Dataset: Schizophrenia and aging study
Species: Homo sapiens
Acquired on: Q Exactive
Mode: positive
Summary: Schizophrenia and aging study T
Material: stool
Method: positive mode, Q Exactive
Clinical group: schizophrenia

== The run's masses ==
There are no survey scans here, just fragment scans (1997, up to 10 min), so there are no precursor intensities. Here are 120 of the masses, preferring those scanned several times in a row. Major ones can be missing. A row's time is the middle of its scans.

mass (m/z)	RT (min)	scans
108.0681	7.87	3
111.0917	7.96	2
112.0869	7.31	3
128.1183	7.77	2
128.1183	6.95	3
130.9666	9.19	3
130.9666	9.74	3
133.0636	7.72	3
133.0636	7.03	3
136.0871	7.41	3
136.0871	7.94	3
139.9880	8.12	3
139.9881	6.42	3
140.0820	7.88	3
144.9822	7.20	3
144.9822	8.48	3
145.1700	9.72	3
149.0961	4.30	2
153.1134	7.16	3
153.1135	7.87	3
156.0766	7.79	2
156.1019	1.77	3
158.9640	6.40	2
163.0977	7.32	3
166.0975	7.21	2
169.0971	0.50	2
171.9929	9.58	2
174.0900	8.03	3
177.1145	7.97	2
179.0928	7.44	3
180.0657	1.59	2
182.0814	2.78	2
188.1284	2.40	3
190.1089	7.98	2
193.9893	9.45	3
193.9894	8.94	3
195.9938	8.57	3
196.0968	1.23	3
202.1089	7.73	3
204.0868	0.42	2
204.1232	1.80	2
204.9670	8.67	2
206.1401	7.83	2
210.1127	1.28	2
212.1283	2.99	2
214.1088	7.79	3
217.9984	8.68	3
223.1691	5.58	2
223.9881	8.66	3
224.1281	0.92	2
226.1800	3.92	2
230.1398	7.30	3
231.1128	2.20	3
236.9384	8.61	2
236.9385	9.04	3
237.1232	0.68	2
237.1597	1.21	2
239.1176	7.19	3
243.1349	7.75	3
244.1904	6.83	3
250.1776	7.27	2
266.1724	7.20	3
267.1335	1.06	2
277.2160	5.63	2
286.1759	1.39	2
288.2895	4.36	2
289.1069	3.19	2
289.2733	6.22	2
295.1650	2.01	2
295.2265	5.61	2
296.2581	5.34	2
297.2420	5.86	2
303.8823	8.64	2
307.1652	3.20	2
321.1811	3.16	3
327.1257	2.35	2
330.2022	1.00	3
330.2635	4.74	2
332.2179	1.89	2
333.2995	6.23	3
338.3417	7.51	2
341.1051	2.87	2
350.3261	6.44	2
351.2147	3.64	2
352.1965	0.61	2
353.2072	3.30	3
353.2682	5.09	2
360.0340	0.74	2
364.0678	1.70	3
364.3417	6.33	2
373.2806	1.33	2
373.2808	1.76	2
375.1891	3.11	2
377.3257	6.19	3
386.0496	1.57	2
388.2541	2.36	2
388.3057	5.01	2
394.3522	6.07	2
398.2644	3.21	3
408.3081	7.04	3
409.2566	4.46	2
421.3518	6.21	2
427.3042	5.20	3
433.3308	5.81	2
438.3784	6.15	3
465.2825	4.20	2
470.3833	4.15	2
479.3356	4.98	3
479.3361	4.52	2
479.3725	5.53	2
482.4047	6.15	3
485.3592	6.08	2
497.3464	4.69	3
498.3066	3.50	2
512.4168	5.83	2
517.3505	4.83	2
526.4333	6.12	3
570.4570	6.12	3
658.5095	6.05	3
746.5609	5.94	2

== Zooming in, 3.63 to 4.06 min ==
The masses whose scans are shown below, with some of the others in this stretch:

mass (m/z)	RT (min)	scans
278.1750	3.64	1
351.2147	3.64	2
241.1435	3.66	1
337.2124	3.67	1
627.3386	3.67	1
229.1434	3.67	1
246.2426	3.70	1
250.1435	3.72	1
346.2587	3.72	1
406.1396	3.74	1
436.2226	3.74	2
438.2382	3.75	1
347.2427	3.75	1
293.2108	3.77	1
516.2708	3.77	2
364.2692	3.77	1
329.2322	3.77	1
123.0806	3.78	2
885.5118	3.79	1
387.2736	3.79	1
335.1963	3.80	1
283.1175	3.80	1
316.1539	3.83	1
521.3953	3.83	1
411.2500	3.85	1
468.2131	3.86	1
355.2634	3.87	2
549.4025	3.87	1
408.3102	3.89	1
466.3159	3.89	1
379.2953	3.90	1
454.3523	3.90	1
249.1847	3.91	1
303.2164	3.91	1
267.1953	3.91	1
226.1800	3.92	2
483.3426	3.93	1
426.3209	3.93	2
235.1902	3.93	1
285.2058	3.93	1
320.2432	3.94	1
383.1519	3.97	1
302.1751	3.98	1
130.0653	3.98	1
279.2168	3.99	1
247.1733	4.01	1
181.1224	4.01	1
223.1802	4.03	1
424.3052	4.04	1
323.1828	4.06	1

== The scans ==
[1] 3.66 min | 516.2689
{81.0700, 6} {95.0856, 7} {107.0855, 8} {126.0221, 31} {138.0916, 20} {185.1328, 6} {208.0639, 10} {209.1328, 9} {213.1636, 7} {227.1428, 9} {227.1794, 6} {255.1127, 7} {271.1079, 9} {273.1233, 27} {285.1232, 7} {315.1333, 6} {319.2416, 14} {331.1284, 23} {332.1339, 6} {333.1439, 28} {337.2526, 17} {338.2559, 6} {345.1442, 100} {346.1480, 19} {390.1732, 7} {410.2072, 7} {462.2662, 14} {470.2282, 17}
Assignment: Neutral losses: C2H6O to 470.2282. Small ions: 138.0916 C8H12NO+, 107.0855 C8H11+, 95.0856 C7H11+, 81.0700 C6H9+.

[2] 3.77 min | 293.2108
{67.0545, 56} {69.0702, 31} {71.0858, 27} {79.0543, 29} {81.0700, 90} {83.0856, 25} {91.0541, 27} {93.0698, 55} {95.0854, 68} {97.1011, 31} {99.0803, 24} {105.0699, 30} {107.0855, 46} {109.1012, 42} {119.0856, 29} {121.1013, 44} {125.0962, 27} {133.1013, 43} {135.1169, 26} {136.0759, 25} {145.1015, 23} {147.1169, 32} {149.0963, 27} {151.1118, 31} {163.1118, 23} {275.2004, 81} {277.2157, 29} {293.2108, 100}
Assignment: The ion is C18H29O3+.
Peak formulas, by exact mass:
  67.0545 = C5H7+
  69.0702 = C5H9+
  71.0858 = C5H11+
  79.0543 = C6H7+
  81.0700 = C6H9+
  83.0856 = C6H11+
  91.0541 = C7H7+
  93.0698 = C7H9+
  95.0854 = C7H11+
  97.1011 = C7H13+
  99.0803 = C6H11O+
  105.0699 = C8H9+
  107.0855 = C8H11+
  109.1012 = C8H13+
  119.0856 = C9H11+
  121.1013 = C9H13+
  125.0962 = C8H13O+
  133.1013 = C10H13+
  135.1169 = C10H15+
  145.1015 = C11H13+
  147.1169 = C11H15+
  149.0963 = C10H13O+
  151.1118 = C10H15O+
  163.1118 = C11H15O+
  275.2004 = C18H27O2+ (H2O lost)
  293.2108 = C18H29O3+ precursor

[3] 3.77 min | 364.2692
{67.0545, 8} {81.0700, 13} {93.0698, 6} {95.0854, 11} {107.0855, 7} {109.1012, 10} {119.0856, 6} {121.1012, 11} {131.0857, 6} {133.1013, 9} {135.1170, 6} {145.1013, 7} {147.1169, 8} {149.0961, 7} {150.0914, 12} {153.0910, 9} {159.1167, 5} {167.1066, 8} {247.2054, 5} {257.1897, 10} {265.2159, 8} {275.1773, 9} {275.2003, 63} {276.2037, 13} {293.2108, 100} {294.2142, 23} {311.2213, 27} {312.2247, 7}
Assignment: C18H38NO6+; most likely C18H34O6 as [M+NH4]+. No structure assigned. Class: Fatty Acyls.
Ranked candidates for C18H34O6 [M+NH4]+:
  Phloionic acid, O=C(O)CCCCCCCC(O)C(O)CCCCCCCC(=O)O: 46%
  something else: 54%
Peak formulas, by exact mass:
  67.0545 = C5H7+
  81.0700 = C6H9+
  93.0698 = C7H9+
  95.0854 = C7H11+
  107.0855 = C8H11+
  109.1012 = C8H13+
  119.0856 = C9H11+
  121.1012 = C9H13+
  131.0857 = C10H11+
  133.1013 = C10H13+
  135.1170 = C10H15+
  145.1013 = C11H13+
  147.1169 = C11H15+
  149.0961 = C10H13O+
  150.0914 = C9H12NO+
  153.0910 = C9H13O2+
  159.1167 = C12H15+
  167.1066 = C10H15O2+
  247.2054 = C17H27O+
  265.2159 = C17H29O2+
  275.2003 = C18H27O2+
  293.2108 = C18H29O3+
  311.2213 = C18H31O4+ (2 H2O + NH3 lost)

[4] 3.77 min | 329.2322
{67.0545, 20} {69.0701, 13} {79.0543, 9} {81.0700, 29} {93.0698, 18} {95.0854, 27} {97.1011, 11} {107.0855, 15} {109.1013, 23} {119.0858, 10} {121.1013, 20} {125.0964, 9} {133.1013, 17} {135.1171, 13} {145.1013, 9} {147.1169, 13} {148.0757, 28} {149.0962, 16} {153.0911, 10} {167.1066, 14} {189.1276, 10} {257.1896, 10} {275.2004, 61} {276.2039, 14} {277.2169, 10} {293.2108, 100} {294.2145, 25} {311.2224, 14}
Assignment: Comes out with scan 3, and together they fit one molecule, C18H34O6, as [M+NH4]+ there and [M+H-H2O]+ here. The ion is then C18H33O5+.
Peak formulas, by exact mass:
  67.0545 = C5H7+
  69.0701 = C5H9+
  79.0543 = C6H7+
  81.0700 = C6H9+
  93.0698 = C7H9+
  95.0854 = C7H11+
  97.1011 = C7H13+
  107.0855 = C8H11+
  109.1013 = C8H13+
  119.0858 = C9H11+
  121.1013 = C9H13+
  125.0964 = C8H13O+
  133.1013 = C10H13+
  135.1171 = C10H15+
  145.1013 = C11H13+
  147.1169 = C11H15+
  149.0962 = C10H13O+
  153.0911 = C9H13O2+
  167.1066 = C10H15O2+
  257.1896 = C18H25O+
  275.2004 = C18H27O2+ (3 H2O lost)
  293.2108 = C18H29O3+ (2 H2O lost)
  311.2224 = C18H31O4+ (H2O lost)

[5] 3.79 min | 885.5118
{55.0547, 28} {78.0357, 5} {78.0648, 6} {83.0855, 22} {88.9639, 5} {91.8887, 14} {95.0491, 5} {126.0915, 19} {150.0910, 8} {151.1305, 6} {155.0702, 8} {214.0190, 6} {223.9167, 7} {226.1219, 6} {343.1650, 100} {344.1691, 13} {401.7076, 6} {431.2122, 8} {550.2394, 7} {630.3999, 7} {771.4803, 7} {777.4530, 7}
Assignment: Small ions: 155.0702 C8H11O3+, 150.0910 C9H12NO+, 126.0915 C7H12NO+, 95.0491 C6H7O+, 83.0855 C6H11+, 55.0547 C4H7+.

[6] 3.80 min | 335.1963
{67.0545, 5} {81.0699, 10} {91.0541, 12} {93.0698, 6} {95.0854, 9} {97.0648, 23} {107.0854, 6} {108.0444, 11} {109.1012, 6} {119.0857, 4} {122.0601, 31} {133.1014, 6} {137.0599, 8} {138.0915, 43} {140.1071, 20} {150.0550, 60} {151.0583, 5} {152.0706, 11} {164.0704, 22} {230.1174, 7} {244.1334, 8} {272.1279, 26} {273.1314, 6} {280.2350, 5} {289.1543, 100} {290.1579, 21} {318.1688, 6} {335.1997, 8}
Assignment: C18H27N2O4+ fits the precursor's mass; [M+H]+ of C18H26N2O4. Structure not assigned.
Peak formulas, by exact mass:
  67.0545 = C5H7+
  81.0699 = C6H9+
  91.0541 = C7H7+
  93.0698 = C7H9+
  95.0854 = C7H11+
  97.0648 = C6H9O+
  107.0854 = C8H11+
  108.0444 = C6H6NO+
  109.1012 = C8H13+
  119.0857 = C9H11+
  122.0601 = C7H8NO+
  133.1014 = C10H13+
  137.0599 = C8H9O2+
  138.0915 = C8H12NO+
  140.1071 = C8H14NO+
  150.0550 = C8H8NO2+
  152.0706 = C8H10NO2+
  164.0704 = C9H10NO2+
  230.1174 = C14H16NO2+
  244.1334 = C15H18NO2+ (C3H9NO2 lost)
  272.1279 = C16H18NO3+
  289.1543 = C16H21N2O3+ (C2H6O lost)
  335.1997 = C18H27N2O4+ precursor

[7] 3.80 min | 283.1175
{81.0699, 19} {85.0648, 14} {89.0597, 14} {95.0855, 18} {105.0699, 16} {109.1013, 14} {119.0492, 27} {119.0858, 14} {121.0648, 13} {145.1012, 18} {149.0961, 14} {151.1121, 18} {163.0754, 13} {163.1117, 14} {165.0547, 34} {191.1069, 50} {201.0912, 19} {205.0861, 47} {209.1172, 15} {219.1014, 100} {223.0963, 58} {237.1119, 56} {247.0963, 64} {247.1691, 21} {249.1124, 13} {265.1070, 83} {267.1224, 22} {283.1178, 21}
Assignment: C14H19O6+; most likely C14H18O6 as [M+H]+. No structure assigned.
Peak formulas, by exact mass:
  81.0699 = C6H9+
  85.0648 = C5H9O+
  89.0597 = C4H9O2+
  95.0855 = C7H11+
  105.0699 = C8H9+
  109.1013 = C8H13+
  119.0492 = C8H7O+
  119.0858 = C9H11+
  121.0648 = C8H9O+
  145.1012 = C11H13+
  149.0961 = C10H13O+
  151.1121 = C10H15O+
  163.0754 = C10H11O2+
  163.1117 = C11H15O+
  165.0547 = C9H9O3+
  191.1069 = C12H15O2+ (C2H4O4 lost)
  201.0912 = C13H13O2+
  205.0861 = C12H13O3+ (C2H6O3 lost)
  209.1172 = C12H17O3+ (C2H2O3 lost)
  219.1014 = C13H15O3+ (CH2O2 + H2O lost)
  223.0963 = C12H15O4+ (C2H4O2 lost)
  237.1119 = C13H17O4+ (CH2O2 lost)
  247.0963 = C14H15O4+ (2 H2O lost)
  265.1070 = C14H17O5+ (H2O lost)
  283.1178 = C14H19O6+ precursor

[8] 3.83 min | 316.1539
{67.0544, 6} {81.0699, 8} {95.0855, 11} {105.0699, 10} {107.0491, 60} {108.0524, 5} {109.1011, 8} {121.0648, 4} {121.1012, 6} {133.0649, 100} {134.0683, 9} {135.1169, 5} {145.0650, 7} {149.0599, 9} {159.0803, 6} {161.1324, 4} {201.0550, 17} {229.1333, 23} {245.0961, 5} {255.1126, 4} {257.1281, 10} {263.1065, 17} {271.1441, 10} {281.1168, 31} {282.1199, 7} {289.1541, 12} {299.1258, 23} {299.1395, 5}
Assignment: C18H18O4, [M+NH4]+: Enterolactone or an isomer (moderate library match). O=C1OCC(Cc2cccc(O)c2)C1Cc1cccc(O)c1.
Peak formulas, by exact mass:
  105.0699 = C8H9+
  107.0491 = C7H7O+
  121.0648 = C8H9O+
  133.0649 = C9H9O+
  145.0650 = C10H9O+
  149.0599 = C9H9O2+
  159.0803 = C11H11O+
  245.0961 = C18H13O+
  263.1065 = C18H15O2+ (2 H2O + NH3 lost)
  281.1168 = C18H17O3+ (H2O + NH3 lost)

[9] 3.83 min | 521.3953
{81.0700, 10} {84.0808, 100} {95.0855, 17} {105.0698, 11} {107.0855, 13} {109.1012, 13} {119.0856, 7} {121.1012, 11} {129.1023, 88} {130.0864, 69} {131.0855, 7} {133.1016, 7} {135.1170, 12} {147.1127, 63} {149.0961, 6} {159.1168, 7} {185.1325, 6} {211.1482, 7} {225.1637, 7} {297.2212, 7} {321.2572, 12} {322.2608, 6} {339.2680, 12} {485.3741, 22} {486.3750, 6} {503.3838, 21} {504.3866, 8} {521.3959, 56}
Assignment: C30H53N2O5+; most likely C30H52N2O5 as [M+H]+. No structure assigned. Class: Steroids and steroid derivatives.
Peak formulas, by exact mass:
  81.0700 = C6H9+
  84.0808 = C5H10N+
  95.0855 = C7H11+
  105.0698 = C8H9+
  107.0855 = C8H11+
  109.1012 = C8H13+
  119.0856 = C9H11+
  121.1012 = C9H13+
  129.1023 = C6H13N2O+
  130.0864 = C6H12NO2+
  131.0855 = C10H11+
  133.1016 = C10H13+
  135.1170 = C10H15+
  147.1127 = C6H15N2O2+
  149.0961 = C10H13O+
  159.1168 = C12H15+
  185.1325 = C14H17+
  211.1482 = C16H19+
  225.1637 = C17H21+
  485.3741 = C30H49N2O3+ (2 H2O lost)
  503.3838 = C30H51N2O4+ (H2O lost)
  521.3959 = C30H53N2O5+ precursor

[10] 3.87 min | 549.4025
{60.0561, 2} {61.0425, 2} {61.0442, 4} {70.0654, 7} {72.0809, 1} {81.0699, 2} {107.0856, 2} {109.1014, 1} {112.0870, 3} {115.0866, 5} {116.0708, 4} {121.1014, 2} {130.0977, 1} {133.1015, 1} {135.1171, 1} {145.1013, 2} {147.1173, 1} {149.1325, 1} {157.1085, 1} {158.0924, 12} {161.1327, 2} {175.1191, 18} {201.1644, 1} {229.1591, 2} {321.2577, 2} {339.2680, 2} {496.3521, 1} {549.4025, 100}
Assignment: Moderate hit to Arg-DCA, C(=O)(CCC(C)C1CCC2C3CCC4CC(O)CCC4(C)C3CC(O)C12C)NC(CCCN=C(N)N)C(=O)O; C30H52N4O5 as [M+H]+. The formula is firmer than the structure.
Peak formulas, by exact mass:
  70.0654 = C4H8N+
  81.0699 = C6H9+
  107.0856 = C8H11+
  109.1014 = C8H13+
  112.0870 = C5H10N3+
  115.0866 = C5H11N2O+
  116.0708 = C5H10NO2+
  121.1014 = C9H13+
  130.0977 = C5H12N3O+
  133.1015 = C10H13+
  135.1171 = C10H15+
  145.1013 = C11H13+
  147.1173 = C11H15+
  149.1325 = C11H17+
  158.0924 = C6H12N3O2+
  161.1327 = C12H17+
  175.1191 = C6H15N4O2+
  201.1644 = C15H21+
  339.2680 = C24H35O+
  496.3521 = C30H46N3O3+ (2 H2O + NH3 lost)
  549.4025 = C30H53N4O5+ precursor

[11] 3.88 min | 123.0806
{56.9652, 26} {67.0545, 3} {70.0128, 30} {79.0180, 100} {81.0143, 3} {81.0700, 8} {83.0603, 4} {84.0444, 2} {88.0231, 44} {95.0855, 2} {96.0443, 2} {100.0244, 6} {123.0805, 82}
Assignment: C8H11O+; most likely C8H10O as [M+H]+. No structure assigned.
Peak formulas, by exact mass:
  79.0180 = C5H3O+ (C3H8 lost)
  81.0700 = C6H9+ (C2H2O lost)
  123.0805 = C8H11O+ precursor

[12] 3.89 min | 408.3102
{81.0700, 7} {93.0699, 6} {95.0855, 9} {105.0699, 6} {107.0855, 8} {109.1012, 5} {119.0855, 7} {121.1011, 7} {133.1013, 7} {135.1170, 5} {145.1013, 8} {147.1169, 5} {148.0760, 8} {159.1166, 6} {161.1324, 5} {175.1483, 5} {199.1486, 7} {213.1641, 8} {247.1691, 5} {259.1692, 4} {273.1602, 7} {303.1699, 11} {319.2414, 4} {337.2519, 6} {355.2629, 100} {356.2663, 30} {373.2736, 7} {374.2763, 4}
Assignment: [M+NH4]+ of C24H38O4; a weak lead is 7alpha-hydroxy-3-oxo-5beta-cholan-24-oate, CC(CCC(=O)O)C1CCC2C3C(O)CC4CC(=O)CCC4(C)C3CCC12C or something close to it.
Peak formulas, by exact mass:
  81.0700 = C6H9+
  93.0699 = C7H9+
  95.0855 = C7H11+
  105.0699 = C8H9+
  107.0855 = C8H11+
  109.1012 = C8H13+
  119.0855 = C9H11+
  121.1011 = C9H13+
  133.1013 = C10H13+
  135.1170 = C10H15+
  145.1013 = C11H13+
  147.1169 = C11H15+
  159.1166 = C12H15+
  161.1324 = C12H17+
  175.1483 = C13H19+
  199.1486 = C15H19+
  213.1641 = C16H21+
  247.1691 = C16H23O2+
  319.2414 = C24H31+
  337.2519 = C24H33O+
  355.2629 = C24H35O2+ (2 H2O + NH3 lost)
  373.2736 = C24H37O3+ (H2O + NH3 lost)

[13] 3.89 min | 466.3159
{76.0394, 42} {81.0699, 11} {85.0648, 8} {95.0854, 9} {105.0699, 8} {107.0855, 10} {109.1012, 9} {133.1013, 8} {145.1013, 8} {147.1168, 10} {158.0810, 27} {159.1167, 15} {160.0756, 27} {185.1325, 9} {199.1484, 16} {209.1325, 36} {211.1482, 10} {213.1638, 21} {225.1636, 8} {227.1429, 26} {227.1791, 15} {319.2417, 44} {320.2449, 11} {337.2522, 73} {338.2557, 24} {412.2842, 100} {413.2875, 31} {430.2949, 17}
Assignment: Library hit: glycocholic acid; C26H43NO6; [M+H]+; CC(CCC(O)=NCC(=O)O)C1CCC2C3C(O)CC4CC(O)CCC4(C)C3CC(O)C12C.
Peak formulas, by exact mass:
  76.0394 = C2H6NO2+
  81.0699 = C6H9+
  85.0648 = C5H9O+
  95.0854 = C7H11+
  105.0699 = C8H9+
  107.0855 = C8H11+
  109.1012 = C8H13+
  133.1013 = C10H13+
  145.1013 = C11H13+
  147.1168 = C11H15+
  158.0810 = C7H12NO3+ (piece *C(C)CCC(O)=NCC(=O)O)
  159.1167 = C12H15+
  185.1325 = C14H17+
  199.1484 = C15H19+
  209.1325 = C16H17+
  211.1482 = C16H19+
  213.1638 = C16H21+
  225.1636 = C17H21+
  227.1429 = C16H19O+
  227.1791 = C17H23+
  319.2417 = C24H31+
  337.2522 = C24H33O+
  412.2842 = C26H38NO3+ (3 H2O lost)
  430.2949 = C26H40NO4+ (2 H2O lost)

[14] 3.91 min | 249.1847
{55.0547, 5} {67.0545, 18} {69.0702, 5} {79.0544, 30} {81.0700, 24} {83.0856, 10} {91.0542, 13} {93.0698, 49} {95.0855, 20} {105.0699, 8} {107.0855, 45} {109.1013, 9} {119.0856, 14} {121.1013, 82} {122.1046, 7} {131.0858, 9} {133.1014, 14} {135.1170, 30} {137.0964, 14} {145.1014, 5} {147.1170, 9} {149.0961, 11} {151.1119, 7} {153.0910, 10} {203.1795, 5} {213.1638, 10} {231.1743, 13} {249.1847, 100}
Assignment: The ion is C16H25O2+.
Peak formulas, by exact mass:
  55.0547 = C4H7+
  67.0545 = C5H7+
  69.0702 = C5H9+
  79.0544 = C6H7+
  81.0700 = C6H9+
  83.0856 = C6H11+
  91.0542 = C7H7+
  93.0698 = C7H9+
  95.0855 = C7H11+
  105.0699 = C8H9+
  107.0855 = C8H11+
  109.1013 = C8H13+
  119.0856 = C9H11+
  121.1013 = C9H13+
  131.0858 = C10H11+
  133.1014 = C10H13+
  135.1170 = C10H15+
  137.0964 = C9H13O+
  145.1014 = C11H13+
  147.1170 = C11H15+
  149.0961 = C10H13O+
  151.1119 = C10H15O+ (C6H10O lost)
  153.0910 = C9H13O2+ (C7H12 lost)
  203.1795 = C15H23+ (CH2O2 lost)
  213.1638 = C16H21+ (2 H2O lost)
  231.1743 = C16H23O+ (H2O lost)
  249.1847 = C16H25O2+ precursor

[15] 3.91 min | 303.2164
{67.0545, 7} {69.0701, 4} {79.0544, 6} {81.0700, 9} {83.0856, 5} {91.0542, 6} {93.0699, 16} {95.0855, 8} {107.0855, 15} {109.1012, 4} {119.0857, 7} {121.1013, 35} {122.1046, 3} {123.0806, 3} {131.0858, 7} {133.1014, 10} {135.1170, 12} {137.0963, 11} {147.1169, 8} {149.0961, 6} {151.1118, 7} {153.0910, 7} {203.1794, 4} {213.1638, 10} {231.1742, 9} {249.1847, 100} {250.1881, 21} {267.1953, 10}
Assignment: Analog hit: 13,14-dihydro Prostaglandin F1-alpha | CCCCCC(O)CCC1C(O)CC(O)C1CCCCCCC(=O)O | [M+H]+ | delta -56.0626 | -C4H8. So [M+H]+ of C16H30O5. The formula is firmer than the structure.
Peak formulas, by exact mass:
  67.0545 = C5H7+
  69.0701 = C5H9+
  79.0544 = C6H7+
  81.0700 = C6H9+
  83.0856 = C6H11+
  91.0542 = C7H7+
  93.0699 = C7H9+
  95.0855 = C7H11+
  107.0855 = C8H11+
  109.1012 = C8H13+
  119.0857 = C9H11+
  121.1013 = C9H13+
  131.0858 = C10H11+
  133.1014 = C10H13+
  135.1170 = C10H15+
  147.1169 = C11H15+
  213.1638 = C16H21+
  231.1742 = C16H23O+
  249.1847 = C16H25O2+ (3 H2O lost)
  267.1953 = C16H27O3+ (2 H2O lost)

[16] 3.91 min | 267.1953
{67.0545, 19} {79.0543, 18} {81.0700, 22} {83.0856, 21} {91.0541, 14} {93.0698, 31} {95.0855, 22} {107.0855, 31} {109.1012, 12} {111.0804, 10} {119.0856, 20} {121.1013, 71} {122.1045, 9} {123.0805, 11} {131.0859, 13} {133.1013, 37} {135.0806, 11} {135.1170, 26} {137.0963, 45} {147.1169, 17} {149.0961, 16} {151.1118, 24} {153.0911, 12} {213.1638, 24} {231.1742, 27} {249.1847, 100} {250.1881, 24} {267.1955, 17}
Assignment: Appears at about the same time as scan 15, and the two masses fit one molecule, C16H30O5, as [M+H]+ there and [M+H-2H2O]+ here. So this ion is probably C16H27O3+.
Peak formulas, by exact mass:
  67.0545 = C5H7+
  79.0543 = C6H7+
  81.0700 = C6H9+
  83.0856 = C6H11+
  91.0541 = C7H7+
  93.0698 = C7H9+
  95.0855 = C7H11+
  107.0855 = C8H11+
  109.1012 = C8H13+
  111.0804 = C7H11O+
  119.0856 = C9H11+
  121.1013 = C9H13+
  123.0805 = C8H11O+
  131.0859 = C10H11+
  133.1013 = C10H13+
  135.0806 = C9H11O+
  135.1170 = C10H15+
  137.0963 = C9H13O+
  147.1169 = C11H15+
  149.0961 = C10H13O+
  151.1118 = C10H15O+
  213.1638 = C16H21+ (3 H2O lost)
  231.1742 = C16H23O+ (2 H2O lost)
  249.1847 = C16H25O2+ (H2O lost)
  267.1955 = C16H27O3+ precursor

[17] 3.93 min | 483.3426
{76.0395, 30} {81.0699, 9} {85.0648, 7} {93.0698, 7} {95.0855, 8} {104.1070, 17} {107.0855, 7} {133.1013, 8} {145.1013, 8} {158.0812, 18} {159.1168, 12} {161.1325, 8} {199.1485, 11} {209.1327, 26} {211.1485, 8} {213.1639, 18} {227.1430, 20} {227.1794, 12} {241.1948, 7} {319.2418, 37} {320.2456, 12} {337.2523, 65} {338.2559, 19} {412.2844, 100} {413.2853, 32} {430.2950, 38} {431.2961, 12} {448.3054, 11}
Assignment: Elutes with scan 13, and the two masses fit one molecule, C26H43NO6, as [M+H]+ there and [M+NH4]+ here. [M+NH4]+ of C26H43NO6. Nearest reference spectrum glycocholic acid, CC(CCC(O)=NCC(=O)O)C1CCC2C3C(O)CC4CC(O)CCC4(C)C3CC(O)C12C; the fit is partial, so an isomer is as likely.
Peak formulas, by exact mass:
  76.0395 = C2H6NO2+
  81.0699 = C6H9+
  85.0648 = C5H9O+
  95.0855 = C7H11+
  107.0855 = C8H11+
  133.1013 = C10H13+
  145.1013 = C11H13+
  158.0812 = C7H12NO3+
  159.1168 = C12H15+
  161.1325 = C12H17+
  199.1485 = C15H19+
  209.1327 = C16H17+
  211.1485 = C16H19+
  213.1639 = C16H21+
  227.1430 = C16H19O+
  227.1794 = C17H23+
  241.1948 = C18H25+
  319.2418 = C24H31+
  337.2523 = C24H33O+
  412.2844 = C26H38NO3+
  430.2950 = C26H40NO4+ (2 H2O + NH3 lost)

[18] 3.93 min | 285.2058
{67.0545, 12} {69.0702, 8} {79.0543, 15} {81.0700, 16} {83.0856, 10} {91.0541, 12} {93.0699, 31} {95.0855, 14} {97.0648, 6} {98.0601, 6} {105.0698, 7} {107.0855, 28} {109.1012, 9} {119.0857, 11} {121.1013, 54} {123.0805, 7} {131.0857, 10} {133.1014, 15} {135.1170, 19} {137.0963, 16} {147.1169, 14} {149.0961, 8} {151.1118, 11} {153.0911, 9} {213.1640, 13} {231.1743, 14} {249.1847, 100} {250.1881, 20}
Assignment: Comes out with scan 15, and the two masses fit one molecule, C16H30O5, as [M+H]+ there and [M+H-H2O]+ here. That would make the ion C16H29O4+.
Peak formulas, by exact mass:
  67.0545 = C5H7+
  69.0702 = C5H9+
  79.0543 = C6H7+
  81.0700 = C6H9+
  83.0856 = C6H11+
  91.0541 = C7H7+
  93.0699 = C7H9+
  95.0855 = C7H11+
  97.0648 = C6H9O+
  105.0698 = C8H9+
  107.0855 = C8H11+
  109.1012 = C8H13+
  119.0857 = C9H11+
  121.1013 = C9H13+
  123.0805 = C8H11O+
  131.0857 = C10H11+
  133.1014 = C10H13+
  135.1170 = C10H15+
  137.0963 = C9H13O+
  147.1169 = C11H15+
  149.0961 = C10H13O+
  151.1118 = C10H15O+
  213.1640 = C16H21+
  231.1743 = C16H23O+ (3 H2O lost)
  249.1847 = C16H25O2+ (2 H2O lost)

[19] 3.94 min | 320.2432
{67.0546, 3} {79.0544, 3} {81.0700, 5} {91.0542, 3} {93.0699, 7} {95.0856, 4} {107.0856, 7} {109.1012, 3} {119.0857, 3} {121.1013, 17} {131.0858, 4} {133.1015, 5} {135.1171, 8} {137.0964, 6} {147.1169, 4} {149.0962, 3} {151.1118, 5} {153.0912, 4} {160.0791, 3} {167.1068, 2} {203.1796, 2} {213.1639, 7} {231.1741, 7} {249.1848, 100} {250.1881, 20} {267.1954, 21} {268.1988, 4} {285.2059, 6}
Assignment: Elutes with scan 15, and together they fit one molecule, C16H30O5, as [M+H]+ there and [M+NH4]+ here. The ion is then C16H34NO5+.
Peak formulas, by exact mass:
  81.0700 = C6H9+
  93.0699 = C7H9+
  107.0856 = C8H11+
  121.1013 = C9H13+
  133.1015 = C10H13+
  135.1171 = C10H15+
  137.0964 = C9H13O+
  147.1169 = C11H15+
  151.1118 = C10H15O+
  153.0912 = C9H13O2+
  231.1741 = C16H23O+
  249.1848 = C16H25O2+
  267.1954 = C16H27O3+ (2 H2O + NH3 lost)
  285.2059 = C16H29O4+ (H2O + NH3 lost)

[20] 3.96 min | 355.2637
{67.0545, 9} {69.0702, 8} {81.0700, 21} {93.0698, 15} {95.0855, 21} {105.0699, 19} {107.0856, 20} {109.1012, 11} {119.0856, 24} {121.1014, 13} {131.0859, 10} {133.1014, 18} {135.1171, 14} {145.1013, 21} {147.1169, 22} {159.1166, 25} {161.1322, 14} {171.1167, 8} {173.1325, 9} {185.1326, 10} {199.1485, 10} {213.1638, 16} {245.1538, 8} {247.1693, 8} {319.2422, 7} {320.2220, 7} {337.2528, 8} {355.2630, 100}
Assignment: Appears at about the same time as scan 12, and together they fit one molecule, C24H38O4, as [M+NH4]+ there and [M+H-2H2O]+ here. That would make the ion C24H35O2+.
Peak formulas, by exact mass:
  67.0545 = C5H7+
  69.0702 = C5H9+
  81.0700 = C6H9+
  93.0698 = C7H9+
  95.0855 = C7H11+
  105.0699 = C8H9+
  107.0856 = C8H11+
  109.1012 = C8H13+
  119.0856 = C9H11+
  121.1014 = C9H13+
  131.0859 = C10H11+
  133.1014 = C10H13+
  135.1171 = C10H15+
  145.1013 = C11H13+
  147.1169 = C11H15+
  159.1166 = C12H15+
  161.1322 = C12H17+
  171.1167 = C13H15+
  173.1325 = C13H17+
  185.1326 = C14H17+
  199.1485 = C15H19+
  213.1638 = C16H21+
  245.1538 = C16H21O2+
  247.1693 = C16H23O2+
  319.2422 = C24H31+ (2 H2O lost)
  337.2528 = C24H33O+ (H2O lost)
  355.2630 = C24H35O2+ precursor

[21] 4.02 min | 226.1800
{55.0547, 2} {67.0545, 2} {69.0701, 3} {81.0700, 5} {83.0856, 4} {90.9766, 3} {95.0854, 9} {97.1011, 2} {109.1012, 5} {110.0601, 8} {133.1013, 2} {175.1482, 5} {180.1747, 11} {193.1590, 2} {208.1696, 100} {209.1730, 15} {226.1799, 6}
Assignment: C13H24NO2+; most likely C13H23NO2 as [M+H]+. No structure assigned.
Peak formulas, by exact mass:
  81.0700 = C6H9+
  95.0854 = C7H11+
  109.1012 = C8H13+
  110.0601 = C6H8NO+
  180.1747 = C12H22N+ (CH2O2 lost)
  208.1696 = C13H22NO+ (H2O lost)
  226.1799 = C13H24NO2+ precursor

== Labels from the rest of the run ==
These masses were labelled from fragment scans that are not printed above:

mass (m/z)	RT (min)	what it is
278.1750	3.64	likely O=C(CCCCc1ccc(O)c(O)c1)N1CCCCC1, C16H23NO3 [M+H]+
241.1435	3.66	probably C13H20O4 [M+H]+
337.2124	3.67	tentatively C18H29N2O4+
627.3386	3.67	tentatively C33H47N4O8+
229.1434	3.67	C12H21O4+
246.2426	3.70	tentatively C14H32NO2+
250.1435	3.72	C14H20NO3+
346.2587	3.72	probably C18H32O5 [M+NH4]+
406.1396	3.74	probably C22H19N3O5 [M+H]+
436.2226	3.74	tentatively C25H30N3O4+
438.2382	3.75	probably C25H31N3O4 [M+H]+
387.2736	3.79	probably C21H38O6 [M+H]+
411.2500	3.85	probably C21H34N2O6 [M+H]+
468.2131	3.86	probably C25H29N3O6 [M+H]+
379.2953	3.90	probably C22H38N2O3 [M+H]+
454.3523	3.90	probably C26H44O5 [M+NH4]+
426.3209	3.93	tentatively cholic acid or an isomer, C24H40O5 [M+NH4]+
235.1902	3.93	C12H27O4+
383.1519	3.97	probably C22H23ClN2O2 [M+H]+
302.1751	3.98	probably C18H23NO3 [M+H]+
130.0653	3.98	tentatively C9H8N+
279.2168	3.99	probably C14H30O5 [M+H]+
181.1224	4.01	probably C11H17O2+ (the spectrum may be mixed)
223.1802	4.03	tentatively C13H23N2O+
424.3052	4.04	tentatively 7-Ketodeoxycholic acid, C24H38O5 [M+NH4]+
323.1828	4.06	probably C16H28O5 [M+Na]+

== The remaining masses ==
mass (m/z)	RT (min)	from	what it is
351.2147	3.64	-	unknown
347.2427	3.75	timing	probably [M+H]+ of the molecule that gives 364.2692 (C18H34O6)
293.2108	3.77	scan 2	C18H29O3+
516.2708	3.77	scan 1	unknown
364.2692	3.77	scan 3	probably C18H34O6 [M+NH4]+
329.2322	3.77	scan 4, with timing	probably [M+H-H2O]+ of the molecule that gives 364.2692 (C18H34O6)
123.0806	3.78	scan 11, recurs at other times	probably C8H10O [M+H]+ (perhaps background, or a peak's tail)
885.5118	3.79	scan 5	unknown
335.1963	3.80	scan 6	probably C18H26N2O4 [M+H]+
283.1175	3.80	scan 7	probably C14H18O6 [M+H]+
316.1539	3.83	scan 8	tentatively Enterolactone or an isomer, C18H18O4 [M+NH4]+
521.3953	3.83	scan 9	probably C30H52N2O5 [M+H]+
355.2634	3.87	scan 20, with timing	probably [M+H-2H2O]+ of the molecule that gives 408.3102 (tentatively 7alpha-hydroxy-3-oxo-5beta-cholan-24-oate or an isomer)
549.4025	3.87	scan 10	tentatively Arg-DCA or an isomer, C30H52N4O5 [M+H]+
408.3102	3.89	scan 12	tentatively 7alpha-hydroxy-3-oxo-5beta-cholan-24-oate or an isomer, C24H38O4 [M+NH4]+
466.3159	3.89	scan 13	putatively glycocholic acid, C26H43NO6 [M+H]+
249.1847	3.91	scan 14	C16H25O2+
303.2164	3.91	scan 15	probably C16H30O5 [M+H]+
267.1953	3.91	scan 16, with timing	probably [M+H-2H2O]+ of the molecule that gives 303.2164 (C16H30O5)
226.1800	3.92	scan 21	probably C13H23NO2 [M+H]+
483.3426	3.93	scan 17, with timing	probably [M+NH4]+ of the molecule that gives 466.3159 (putatively glycocholic acid)
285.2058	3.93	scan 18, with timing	probably [M+H-H2O]+ of the molecule that gives 303.2164 (C16H30O5)
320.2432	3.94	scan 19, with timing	probably [M+NH4]+ of the molecule that gives 303.2164 (C16H30O5)
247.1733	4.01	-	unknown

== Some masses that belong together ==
- At 3.77 min, 3 masses probably come from one molecule, C18H34O6: 364.2692 [M+NH4]+, 347.2427 [M+H]+ and 329.2322 [M+H-H2O]+.
- At 3.89 min, 2 masses probably come from one molecule, tentatively 7alpha-hydroxy-3-oxo-5beta-cholan-24-oate or an isomer (C24H38O4): 408.3102 [M+NH4]+ and 355.2634 [M+H-2H2O]+.
- At 3.89 min, 2 masses probably come from one molecule, putatively glycocholic acid (C26H43NO6): 466.3159 [M+H]+ and 483.3426 [M+NH4]+.
- At 3.91 min, 4 masses probably come from one molecule, C16H30O5: 303.2164 [M+H]+, 320.2432 [M+NH4]+, 285.2058 [M+H-H2O]+ and 267.1953 [M+H-2H2O]+.